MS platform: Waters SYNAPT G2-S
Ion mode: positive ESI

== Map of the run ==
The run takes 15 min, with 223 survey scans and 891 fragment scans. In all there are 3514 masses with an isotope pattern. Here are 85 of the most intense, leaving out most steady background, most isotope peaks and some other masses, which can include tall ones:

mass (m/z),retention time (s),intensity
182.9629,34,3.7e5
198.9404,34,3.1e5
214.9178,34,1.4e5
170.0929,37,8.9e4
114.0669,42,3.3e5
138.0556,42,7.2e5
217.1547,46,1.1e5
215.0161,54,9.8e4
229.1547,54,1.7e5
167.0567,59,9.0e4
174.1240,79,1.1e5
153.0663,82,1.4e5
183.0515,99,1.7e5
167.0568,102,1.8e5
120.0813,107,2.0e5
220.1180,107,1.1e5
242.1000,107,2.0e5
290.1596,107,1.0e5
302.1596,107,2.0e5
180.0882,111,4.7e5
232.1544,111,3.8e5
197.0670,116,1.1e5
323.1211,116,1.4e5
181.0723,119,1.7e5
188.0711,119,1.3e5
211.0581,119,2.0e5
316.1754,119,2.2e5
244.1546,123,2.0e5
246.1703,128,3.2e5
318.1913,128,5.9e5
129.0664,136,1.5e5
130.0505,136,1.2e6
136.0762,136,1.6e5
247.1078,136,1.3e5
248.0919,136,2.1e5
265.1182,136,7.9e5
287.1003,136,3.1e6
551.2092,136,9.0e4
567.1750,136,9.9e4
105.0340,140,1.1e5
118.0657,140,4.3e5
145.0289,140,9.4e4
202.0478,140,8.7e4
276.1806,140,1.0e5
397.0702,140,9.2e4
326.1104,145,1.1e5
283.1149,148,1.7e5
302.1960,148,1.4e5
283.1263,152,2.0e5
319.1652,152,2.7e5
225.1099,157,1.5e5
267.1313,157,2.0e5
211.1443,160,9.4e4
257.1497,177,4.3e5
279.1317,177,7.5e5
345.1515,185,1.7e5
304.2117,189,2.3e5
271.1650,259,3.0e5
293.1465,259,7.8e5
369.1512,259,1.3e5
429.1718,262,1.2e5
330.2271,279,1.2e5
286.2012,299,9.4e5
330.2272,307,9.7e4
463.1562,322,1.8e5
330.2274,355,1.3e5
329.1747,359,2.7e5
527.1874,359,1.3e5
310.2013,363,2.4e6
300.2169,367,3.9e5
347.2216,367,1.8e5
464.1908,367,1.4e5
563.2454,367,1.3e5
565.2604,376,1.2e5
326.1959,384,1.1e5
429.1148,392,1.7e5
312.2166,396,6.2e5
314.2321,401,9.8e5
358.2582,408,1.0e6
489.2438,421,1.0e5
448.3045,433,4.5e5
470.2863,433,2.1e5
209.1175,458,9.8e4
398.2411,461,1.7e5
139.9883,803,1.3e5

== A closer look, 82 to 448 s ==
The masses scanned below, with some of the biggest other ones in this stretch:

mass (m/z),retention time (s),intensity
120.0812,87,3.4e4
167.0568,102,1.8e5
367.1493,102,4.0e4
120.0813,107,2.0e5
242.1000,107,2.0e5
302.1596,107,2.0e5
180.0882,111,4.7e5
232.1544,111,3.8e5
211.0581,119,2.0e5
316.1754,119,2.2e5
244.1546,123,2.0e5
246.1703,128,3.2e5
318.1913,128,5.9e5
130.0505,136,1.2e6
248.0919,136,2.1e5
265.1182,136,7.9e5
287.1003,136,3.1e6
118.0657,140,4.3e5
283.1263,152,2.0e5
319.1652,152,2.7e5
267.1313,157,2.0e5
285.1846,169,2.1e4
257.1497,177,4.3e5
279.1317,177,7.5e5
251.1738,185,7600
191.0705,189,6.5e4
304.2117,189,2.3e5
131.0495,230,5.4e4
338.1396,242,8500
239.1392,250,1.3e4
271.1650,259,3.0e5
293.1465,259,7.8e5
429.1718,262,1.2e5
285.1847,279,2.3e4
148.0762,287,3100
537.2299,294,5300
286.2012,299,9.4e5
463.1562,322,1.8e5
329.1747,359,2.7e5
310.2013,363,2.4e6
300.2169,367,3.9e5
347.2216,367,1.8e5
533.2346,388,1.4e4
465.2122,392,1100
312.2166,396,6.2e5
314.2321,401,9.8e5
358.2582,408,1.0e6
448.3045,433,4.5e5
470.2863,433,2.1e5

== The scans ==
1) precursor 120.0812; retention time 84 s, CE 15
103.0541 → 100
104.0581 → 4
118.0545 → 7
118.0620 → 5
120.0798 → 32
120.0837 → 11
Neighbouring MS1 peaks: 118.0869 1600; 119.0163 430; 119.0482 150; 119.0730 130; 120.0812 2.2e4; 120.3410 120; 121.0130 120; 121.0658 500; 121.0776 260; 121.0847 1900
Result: Ion formula C8H10N+; adduct and structure open.
Assigned peaks:
- 120.0798 C8H10N+ (precursor)
- 103.0541 C8H7+ (loss of NH3)

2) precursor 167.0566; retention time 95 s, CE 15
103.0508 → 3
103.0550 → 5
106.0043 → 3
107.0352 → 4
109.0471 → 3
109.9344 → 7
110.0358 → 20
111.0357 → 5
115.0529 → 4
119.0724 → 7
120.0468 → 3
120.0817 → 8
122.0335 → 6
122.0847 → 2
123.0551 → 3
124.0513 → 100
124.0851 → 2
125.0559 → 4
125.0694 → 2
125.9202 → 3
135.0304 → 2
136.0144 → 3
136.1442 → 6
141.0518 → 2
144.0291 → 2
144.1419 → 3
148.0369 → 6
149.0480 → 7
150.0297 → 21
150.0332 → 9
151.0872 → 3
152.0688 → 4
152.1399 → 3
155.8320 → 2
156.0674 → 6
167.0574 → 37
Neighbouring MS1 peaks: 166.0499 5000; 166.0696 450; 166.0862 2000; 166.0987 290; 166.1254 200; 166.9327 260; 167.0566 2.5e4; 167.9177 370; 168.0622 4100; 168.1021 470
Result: Likely formula C6H6N4O2 ([M+H]+, ion C6H7N4O2+).
Assigned peaks:
- 167.0574 C6H7N4O2+ (precursor)
- 150.0297 C6H4N3O2+ (loss of NH3)
- 124.0513 C5H6N3O+ (loss of HNCO)
- 110.0358 C4H4N3O+ (loss of C2H3NO)

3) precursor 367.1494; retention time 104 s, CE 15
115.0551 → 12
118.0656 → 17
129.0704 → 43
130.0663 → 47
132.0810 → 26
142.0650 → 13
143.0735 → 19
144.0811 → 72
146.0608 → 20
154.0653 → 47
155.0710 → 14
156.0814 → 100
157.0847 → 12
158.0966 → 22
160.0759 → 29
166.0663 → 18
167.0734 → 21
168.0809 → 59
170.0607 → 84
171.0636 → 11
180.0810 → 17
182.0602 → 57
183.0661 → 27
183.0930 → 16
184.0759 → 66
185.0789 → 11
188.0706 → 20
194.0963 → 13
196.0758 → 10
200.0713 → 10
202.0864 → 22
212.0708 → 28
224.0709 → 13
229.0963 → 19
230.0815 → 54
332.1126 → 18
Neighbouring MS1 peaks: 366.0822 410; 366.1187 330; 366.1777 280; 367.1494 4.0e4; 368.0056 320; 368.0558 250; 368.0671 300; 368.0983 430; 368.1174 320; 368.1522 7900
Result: Tentative: 1-beta-D-Glucopyranosyl-L-tryptophan (C17H22N2O7, [M+H]+), NC(Cc1cn(C2OC(CO)C(O)C(O)C2O)c2ccccc12)C(=O)O, or a close isomer.
Assigned peaks:
- 332.1126 C17H18NO6+ (loss of H2O + NH3)
- 230.0815 C13H12NO3+ (loss of C4H11NO4)
- 229.0963 C13H13N2O2+ (loss of C4H10O5)
- 202.0864 C12H12NO2+ (loss of C5H11NO5)
- 200.0713 C12H10NO2+ (loss of C5H13NO5)
- 196.0758 C13H10NO+
- 194.0963 C14H12N+
- 188.0706 C11H10NO2+ (loss of C6H13NO5)
- 184.0759 C12H10NO+ (loss of C5H13NO6)
- 183.0930 C12H11N2+ (loss of C5H12O7)
- 182.0602 C12H8NO+
- 180.0810 C13H10N+
- 170.0607 C11H8NO+ (loss of C6H15NO6)
- 168.0809 C12H10N+ (loss of C5H13NO7)
- 166.0663 C12H8N+
- 160.0759 C10H10NO+
- 158.0966 C11H12N+
- 156.0814 C11H10N+
- 146.0608 C9H8NO+
- 144.0811 C10H10N+
- 132.0810 C9H10N+
- 130.0663 C9H8N+
- 129.0704 C10H9+
- 118.0656 C8H8N+

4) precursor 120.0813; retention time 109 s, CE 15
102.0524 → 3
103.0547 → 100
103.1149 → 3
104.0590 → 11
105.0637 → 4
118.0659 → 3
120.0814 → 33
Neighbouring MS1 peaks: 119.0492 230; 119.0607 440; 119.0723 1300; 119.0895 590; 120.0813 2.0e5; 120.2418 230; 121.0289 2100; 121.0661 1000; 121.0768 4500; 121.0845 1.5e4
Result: Ion formula C8H10N+; adduct and structure open.
Assigned peaks:
- 120.0814 C8H10N+ (precursor)
- 103.0547 C8H7+ (loss of NH3)

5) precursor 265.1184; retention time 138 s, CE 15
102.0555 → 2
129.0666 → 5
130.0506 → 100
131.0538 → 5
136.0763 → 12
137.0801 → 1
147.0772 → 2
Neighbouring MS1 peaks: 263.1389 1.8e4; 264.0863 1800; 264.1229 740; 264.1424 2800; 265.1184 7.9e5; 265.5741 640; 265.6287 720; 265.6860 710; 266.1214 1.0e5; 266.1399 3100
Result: C13H16N2O4, seen as [M+H]+; assigned to Phenylacetylglutamine, NC(=O)CCC(NC(=O)Cc1ccccc1)C(=O)O.
Ranked candidates for C13H16N2O4 [M+H]+:
- Phenylacetylglutamine, NC(=O)CCC(NC(=O)Cc1ccccc1)C(=O)O 94%
- not listed 6%
Assigned peaks:
- 136.0763 C8H10NO+ (piece *NC(=O)Cc1ccccc1)
- 130.0506 C5H8NO3+ (piece *C(CCC(N)=O)C(=O)O)
- 129.0666 C5H9N2O2+ (loss of C8H8O2)

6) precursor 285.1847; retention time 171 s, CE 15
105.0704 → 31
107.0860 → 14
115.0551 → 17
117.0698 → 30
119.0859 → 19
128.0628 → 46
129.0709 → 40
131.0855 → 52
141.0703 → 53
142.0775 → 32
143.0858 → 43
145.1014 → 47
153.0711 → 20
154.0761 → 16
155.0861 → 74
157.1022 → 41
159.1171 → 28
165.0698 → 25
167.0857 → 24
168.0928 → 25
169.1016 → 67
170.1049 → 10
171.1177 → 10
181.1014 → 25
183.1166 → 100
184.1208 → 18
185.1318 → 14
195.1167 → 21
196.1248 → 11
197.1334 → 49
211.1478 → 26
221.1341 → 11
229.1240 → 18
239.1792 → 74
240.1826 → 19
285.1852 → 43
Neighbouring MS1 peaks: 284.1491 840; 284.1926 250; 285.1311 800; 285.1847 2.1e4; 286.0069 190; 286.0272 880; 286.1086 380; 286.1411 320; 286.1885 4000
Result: Ion formula C19H25O2+; adduct and structure open.
Assigned peaks:
- 285.1852 C19H25O2+ (precursor)
- 239.1792 C18H23+ (loss of CH2O2)
- 229.1240 C15H17O2+ (loss of C4H8)
- 221.1341 C17H17+
- 211.1478 C16H19+ (loss of C3H6O2)
- 197.1334 C15H17+ (loss of C4H8O2)
- 195.1167 C15H15+ (loss of C4H10O2)
- 185.1318 C14H17+ (loss of C5H8O2)
- 183.1166 C14H15+ (loss of C5H10O2)
- 181.1014 C14H13+ (loss of C5H12O2)
- 171.1177 C13H15+ (loss of C6H10O2)
- 169.1016 C13H13+ (loss of C6H12O2)
- 167.0857 C13H11+ (loss of C6H14O2)
- 159.1171 C12H15+ (loss of C7H10O2)
- 157.1022 C12H13+ (loss of C7H12O2)
- 155.0861 C12H11+ (loss of C7H14O2)
- 153.0711 C12H9+ (loss of C7H16O2)
- 145.1014 C11H13+ (loss of C8H12O2)
- 143.0858 C11H11+ (loss of C8H14O2)
- 141.0703 C11H9+ (loss of C8H16O2)
- 131.0855 C10H11+ (loss of C9H14O2)
- 129.0709 C10H9+ (loss of C9H16O2)
- 119.0859 C9H11+ (loss of C10H14O2)
- 117.0698 C9H9+ (loss of C10H16O2)
- 115.0551 C9H7+ (loss of C10H18O2)
- 107.0860 C8H11+ (loss of C11H14O2)
- 105.0704 C8H9+ (loss of C11H16O2)

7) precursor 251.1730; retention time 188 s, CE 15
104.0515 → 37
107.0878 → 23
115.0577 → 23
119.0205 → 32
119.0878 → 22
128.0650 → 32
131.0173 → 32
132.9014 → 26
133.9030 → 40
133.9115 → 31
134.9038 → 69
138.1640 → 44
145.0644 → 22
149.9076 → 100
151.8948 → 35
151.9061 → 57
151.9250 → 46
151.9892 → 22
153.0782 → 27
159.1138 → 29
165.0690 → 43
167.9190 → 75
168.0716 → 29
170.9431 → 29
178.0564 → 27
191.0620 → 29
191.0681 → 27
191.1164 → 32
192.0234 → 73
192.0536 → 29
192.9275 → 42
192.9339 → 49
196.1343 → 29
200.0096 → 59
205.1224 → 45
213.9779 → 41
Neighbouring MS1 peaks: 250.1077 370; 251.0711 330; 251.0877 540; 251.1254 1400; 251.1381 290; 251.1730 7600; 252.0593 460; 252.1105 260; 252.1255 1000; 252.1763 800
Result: Ion formula C14H23N2O2+; adduct and structure open. This scan alone may not settle the call. Much of the strong signal is not assigned to this ion.

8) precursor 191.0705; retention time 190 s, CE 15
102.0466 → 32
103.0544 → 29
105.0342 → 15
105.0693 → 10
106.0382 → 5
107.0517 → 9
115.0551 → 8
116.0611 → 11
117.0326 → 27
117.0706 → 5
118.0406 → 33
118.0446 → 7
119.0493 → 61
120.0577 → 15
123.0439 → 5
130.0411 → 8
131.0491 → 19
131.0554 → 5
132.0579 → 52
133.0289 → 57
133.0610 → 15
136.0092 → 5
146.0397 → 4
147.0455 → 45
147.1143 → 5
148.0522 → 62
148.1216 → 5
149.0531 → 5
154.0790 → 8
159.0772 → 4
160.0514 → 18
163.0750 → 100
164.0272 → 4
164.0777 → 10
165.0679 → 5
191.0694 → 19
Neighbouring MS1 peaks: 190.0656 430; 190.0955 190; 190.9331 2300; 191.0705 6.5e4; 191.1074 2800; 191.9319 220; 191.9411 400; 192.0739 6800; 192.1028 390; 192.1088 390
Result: Ion formula C11H11O3+; adduct and structure open.
Assigned peaks:
- 191.0694 C11H11O3+ (precursor)
- 163.0750 C10H11O2+ (loss of CO)
- 147.0455 C9H7O2+ (loss of C2H4O)
- 133.0289 C8H5O2+ (loss of C3H6O)
- 131.0491 C9H7O+ (loss of C2H4O2)
- 123.0439 C7H7O2+ (loss of C4H4O)
- 119.0493 C8H7O+ (loss of C3H4O2)
- 117.0706 C9H9+ (loss of C2H2O3)
- 117.0326 C8H5O+ (loss of C3H6O2)
- 115.0551 C9H7+ (loss of C2H4O3)
- 105.0693 C8H9+ (loss of C3H2O3)
- 105.0342 C7H5O+ (loss of C4H6O2)
- 103.0544 C8H7+ (loss of C3H4O3)

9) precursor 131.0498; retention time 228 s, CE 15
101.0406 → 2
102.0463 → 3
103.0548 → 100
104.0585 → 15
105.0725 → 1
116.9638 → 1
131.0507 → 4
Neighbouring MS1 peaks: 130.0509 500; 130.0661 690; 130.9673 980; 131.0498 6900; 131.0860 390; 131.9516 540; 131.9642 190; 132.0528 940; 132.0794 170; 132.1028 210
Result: Ion formula C9H7O+; adduct and structure open.
Ranked candidates for C9H8O2 [M+H-H2O]+:
- Cinnamic acid, O=C(O)C=Cc1ccccc1 20%
- not listed 80%
Assigned peaks:
- 131.0507 C9H7O+ (precursor)
- 103.0548 C8H7+ (loss of CO)

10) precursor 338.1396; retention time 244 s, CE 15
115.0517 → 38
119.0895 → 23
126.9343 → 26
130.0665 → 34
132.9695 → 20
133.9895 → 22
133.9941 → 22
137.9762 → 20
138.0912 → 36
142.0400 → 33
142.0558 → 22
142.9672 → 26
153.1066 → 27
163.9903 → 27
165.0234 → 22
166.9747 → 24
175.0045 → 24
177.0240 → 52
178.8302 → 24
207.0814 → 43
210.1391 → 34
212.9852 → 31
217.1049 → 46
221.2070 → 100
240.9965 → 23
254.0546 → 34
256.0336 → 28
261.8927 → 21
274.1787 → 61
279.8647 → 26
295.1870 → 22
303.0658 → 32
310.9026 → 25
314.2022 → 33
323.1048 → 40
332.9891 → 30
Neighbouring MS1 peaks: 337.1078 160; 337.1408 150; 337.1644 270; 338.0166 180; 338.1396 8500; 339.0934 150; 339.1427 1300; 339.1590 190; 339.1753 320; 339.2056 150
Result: By mass alone: 130.0665 C9H8N+. Possible markers: 130.0665 (indole methylene).

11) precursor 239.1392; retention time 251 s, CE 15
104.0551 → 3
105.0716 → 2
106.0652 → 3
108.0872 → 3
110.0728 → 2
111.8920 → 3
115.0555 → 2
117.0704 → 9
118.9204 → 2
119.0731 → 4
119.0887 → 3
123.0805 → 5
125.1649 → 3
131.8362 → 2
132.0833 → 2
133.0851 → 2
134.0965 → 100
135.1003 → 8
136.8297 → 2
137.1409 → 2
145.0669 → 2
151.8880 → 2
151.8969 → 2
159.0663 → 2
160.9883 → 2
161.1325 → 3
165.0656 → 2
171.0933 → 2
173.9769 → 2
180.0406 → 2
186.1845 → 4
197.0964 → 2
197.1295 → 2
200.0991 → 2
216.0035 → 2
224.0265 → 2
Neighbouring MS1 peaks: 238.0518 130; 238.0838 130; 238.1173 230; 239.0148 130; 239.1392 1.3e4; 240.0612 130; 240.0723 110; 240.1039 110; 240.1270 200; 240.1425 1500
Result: Likely formula C12H18N2O3 ([M+H]+, ion C12H19N2O3+). Likely class: Carboxylic acids and derivatives.
Ranked candidates for C12H18N2O3 [M+H]+:
- CC(=O)NC(CCCCn1cccc1)C(=O)O (in silico) 21%
- not listed 79%
Assigned peaks:
- 134.0965 C9H12N+ (loss of C3H7NO3)
- 123.0805 C8H11O+ (loss of C4H8N2O2)
- 117.0704 C9H9+ (loss of C3H10N2O3)

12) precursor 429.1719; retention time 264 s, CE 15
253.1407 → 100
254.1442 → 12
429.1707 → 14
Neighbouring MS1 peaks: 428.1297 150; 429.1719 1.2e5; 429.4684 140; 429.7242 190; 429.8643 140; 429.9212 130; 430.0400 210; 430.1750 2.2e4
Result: Ion formula C18H30NaO10+; adduct and structure open.
Assigned peaks:
- 429.1707 C18H30NaO10+ (precursor)
- 253.1407 C12H22NaO4+ (loss of C6H8O6)

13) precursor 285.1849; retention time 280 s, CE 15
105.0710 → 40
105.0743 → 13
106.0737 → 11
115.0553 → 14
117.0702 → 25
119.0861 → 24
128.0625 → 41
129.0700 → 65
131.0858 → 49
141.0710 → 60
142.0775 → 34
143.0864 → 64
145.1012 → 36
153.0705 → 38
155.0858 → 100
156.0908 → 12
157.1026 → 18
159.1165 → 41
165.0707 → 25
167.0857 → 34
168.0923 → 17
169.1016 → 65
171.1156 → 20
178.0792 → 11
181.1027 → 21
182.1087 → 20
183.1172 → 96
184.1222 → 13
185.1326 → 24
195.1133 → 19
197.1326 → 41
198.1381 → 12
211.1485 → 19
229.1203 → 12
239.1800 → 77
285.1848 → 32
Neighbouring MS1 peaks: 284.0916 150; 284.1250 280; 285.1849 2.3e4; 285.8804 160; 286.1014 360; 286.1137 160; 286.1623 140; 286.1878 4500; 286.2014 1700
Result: Ion formula C19H25O2+; adduct and structure open.
Assigned peaks:
- 285.1848 C19H25O2+ (precursor)
- 239.1800 C18H23+ (loss of CH2O2)
- 211.1485 C16H19+ (loss of C3H6O2)
- 197.1326 C15H17+ (loss of C4H8O2)
- 185.1326 C14H17+ (loss of C5H8O2)
- 183.1172 C14H15+ (loss of C5H10O2)
- 181.1027 C14H13+ (loss of C5H12O2)
- 171.1156 C13H15+ (loss of C6H10O2)
- 169.1016 C13H13+ (loss of C6H12O2)
- 167.0857 C13H11+ (loss of C6H14O2)
- 159.1165 C12H15+ (loss of C7H10O2)
- 157.1026 C12H13+ (loss of C7H12O2)
- 155.0858 C12H11+ (loss of C7H14O2)
- 153.0705 C12H9+ (loss of C7H16O2)
- 145.1012 C11H13+ (loss of C8H12O2)
- 143.0864 C11H11+ (loss of C8H14O2)
- 141.0710 C11H9+ (loss of C8H16O2)
- 131.0858 C10H11+ (loss of C9H14O2)
- 129.0700 C10H9+ (loss of C9H16O2)
- 119.0861 C9H11+ (loss of C10H14O2)
- 117.0702 C9H9+ (loss of C10H16O2)
- 115.0553 C9H7+ (loss of C10H18O2)
- 105.0710 C8H9+ (loss of C11H16O2)

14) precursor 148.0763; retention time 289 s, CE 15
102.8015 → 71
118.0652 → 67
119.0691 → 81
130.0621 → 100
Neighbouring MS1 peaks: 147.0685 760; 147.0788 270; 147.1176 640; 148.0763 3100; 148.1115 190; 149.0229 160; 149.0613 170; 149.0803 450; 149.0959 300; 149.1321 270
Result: Likely formula C9H9NO ([M+H]+, ion C9H10NO+).

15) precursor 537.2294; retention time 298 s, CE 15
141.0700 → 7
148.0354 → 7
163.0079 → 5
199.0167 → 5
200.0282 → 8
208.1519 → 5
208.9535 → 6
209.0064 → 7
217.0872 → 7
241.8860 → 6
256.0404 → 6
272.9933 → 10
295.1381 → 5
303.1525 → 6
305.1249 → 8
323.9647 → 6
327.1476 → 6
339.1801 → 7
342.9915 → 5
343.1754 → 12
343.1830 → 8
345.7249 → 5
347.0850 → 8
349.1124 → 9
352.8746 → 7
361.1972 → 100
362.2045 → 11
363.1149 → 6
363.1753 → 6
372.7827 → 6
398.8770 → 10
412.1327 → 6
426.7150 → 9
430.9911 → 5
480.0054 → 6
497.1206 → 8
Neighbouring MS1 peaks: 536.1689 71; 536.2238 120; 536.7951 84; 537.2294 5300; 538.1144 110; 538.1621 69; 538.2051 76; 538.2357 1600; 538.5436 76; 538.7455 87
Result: Losses from the precursor: C6H8O6 to 361.1972. By mass alone: 141.0700 C11H9+.

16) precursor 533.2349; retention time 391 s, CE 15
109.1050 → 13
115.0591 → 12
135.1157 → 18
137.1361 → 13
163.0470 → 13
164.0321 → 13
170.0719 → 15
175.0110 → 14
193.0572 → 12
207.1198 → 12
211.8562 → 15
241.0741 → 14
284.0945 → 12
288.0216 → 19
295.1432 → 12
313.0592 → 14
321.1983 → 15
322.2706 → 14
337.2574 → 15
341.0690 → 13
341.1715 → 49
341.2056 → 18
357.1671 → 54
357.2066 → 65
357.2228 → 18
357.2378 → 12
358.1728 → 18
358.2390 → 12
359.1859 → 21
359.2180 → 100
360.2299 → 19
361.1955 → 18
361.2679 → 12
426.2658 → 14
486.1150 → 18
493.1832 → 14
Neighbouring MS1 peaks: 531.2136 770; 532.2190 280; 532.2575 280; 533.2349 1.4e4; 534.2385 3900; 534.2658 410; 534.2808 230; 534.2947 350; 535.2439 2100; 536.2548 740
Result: Losses from the precursor: C6H8O6 to 357.2066. Tentative formulas, best first: C23H37N2O12+, score 0.11.

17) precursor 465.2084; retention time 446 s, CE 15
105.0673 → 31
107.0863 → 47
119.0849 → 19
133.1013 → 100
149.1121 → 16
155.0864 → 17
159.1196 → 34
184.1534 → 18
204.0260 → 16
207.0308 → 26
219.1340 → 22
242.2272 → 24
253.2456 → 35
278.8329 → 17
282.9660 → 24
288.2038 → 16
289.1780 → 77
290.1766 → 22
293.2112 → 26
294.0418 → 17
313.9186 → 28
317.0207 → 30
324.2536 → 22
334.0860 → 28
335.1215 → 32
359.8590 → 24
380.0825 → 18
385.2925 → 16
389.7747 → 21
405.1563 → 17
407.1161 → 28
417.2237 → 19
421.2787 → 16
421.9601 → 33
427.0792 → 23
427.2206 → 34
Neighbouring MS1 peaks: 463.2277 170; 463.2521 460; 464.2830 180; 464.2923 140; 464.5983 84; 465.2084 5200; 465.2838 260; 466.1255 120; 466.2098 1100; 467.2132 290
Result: Losses from the precursor: C6H8O6 to 289.1780. By mass alone: 155.0864 C12H11+, 133.1013 C10H13+, 107.0863 C8H11+.

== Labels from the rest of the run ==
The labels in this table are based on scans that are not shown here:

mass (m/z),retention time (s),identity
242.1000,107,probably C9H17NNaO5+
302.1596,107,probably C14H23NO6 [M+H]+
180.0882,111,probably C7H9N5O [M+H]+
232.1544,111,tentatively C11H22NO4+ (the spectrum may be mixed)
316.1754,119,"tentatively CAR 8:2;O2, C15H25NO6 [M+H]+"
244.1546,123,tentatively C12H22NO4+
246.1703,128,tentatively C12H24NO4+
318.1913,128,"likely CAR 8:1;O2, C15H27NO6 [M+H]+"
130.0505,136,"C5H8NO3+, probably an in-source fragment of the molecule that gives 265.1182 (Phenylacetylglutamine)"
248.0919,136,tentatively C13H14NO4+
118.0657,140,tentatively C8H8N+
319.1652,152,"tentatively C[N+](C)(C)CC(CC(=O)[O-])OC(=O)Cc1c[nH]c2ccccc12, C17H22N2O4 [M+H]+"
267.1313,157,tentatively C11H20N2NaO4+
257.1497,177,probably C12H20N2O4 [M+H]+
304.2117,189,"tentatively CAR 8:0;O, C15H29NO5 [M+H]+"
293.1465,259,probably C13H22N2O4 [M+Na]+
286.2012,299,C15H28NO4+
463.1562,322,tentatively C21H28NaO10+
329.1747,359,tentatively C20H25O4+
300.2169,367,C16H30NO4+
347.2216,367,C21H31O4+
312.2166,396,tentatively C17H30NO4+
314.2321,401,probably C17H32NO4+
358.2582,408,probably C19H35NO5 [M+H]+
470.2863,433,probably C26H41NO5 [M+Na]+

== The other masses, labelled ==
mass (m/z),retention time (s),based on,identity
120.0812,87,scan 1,C8H10N+
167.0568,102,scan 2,probably C6H6N4O2 [M+H]+
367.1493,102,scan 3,"tentatively 1-beta-D-Glucopyranosyl-L-tryptophan or an isomer, C17H22N2O7 [M+H]+"
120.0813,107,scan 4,C8H10N+
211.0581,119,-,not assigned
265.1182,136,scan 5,"Phenylacetylglutamine, C13H16N2O4 [M+H]+"
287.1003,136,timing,probably [M+Na]+ of the molecule that gives 265.1182 (Phenylacetylglutamine)
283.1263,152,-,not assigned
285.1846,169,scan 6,C19H25O2+
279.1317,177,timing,probably [M+Na]+ of the molecule that gives 257.1497 (C12H20N2O4)
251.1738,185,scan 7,probably C14H23N2O2+ (the spectrum may be mixed)
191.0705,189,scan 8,C11H11O3+
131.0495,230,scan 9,C9H7O+
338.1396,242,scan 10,not assigned
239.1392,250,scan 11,probably C12H18N2O3 [M+H]+
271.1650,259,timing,probably [M+H]+ of the molecule that gives 293.1465 (C13H22N2O4)
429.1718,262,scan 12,C18H30NaO10+
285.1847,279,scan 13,C19H25O2+
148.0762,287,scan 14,probably C9H9NO [M+H]+
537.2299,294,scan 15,not assigned
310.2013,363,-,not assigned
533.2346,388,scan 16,not assigned
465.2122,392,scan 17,not assigned
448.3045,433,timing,probably [M+H]+ of the molecule that gives 470.2863 (C26H41NO5)

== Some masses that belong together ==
- At 136 s, 3 masses probably come from one molecule, Phenylacetylglutamine (C13H16N2O4): 265.1182 [M+H]+, 287.1003 [M+Na]+ and 130.0505 fragment.
- At 177 s, 2 masses probably come from one molecule, C12H20N2O4: 257.1497 [M+H]+ and 279.1317 [M+Na]+.
- At 259 s, 2 masses probably come from one molecule, C13H22N2O4: 293.1465 [M+Na]+ and 271.1650 [M+H]+.
- At 433 s, 2 masses probably come from one molecule, C26H41NO5: 470.2863 [M+Na]+ and 448.3045 [M+H]+.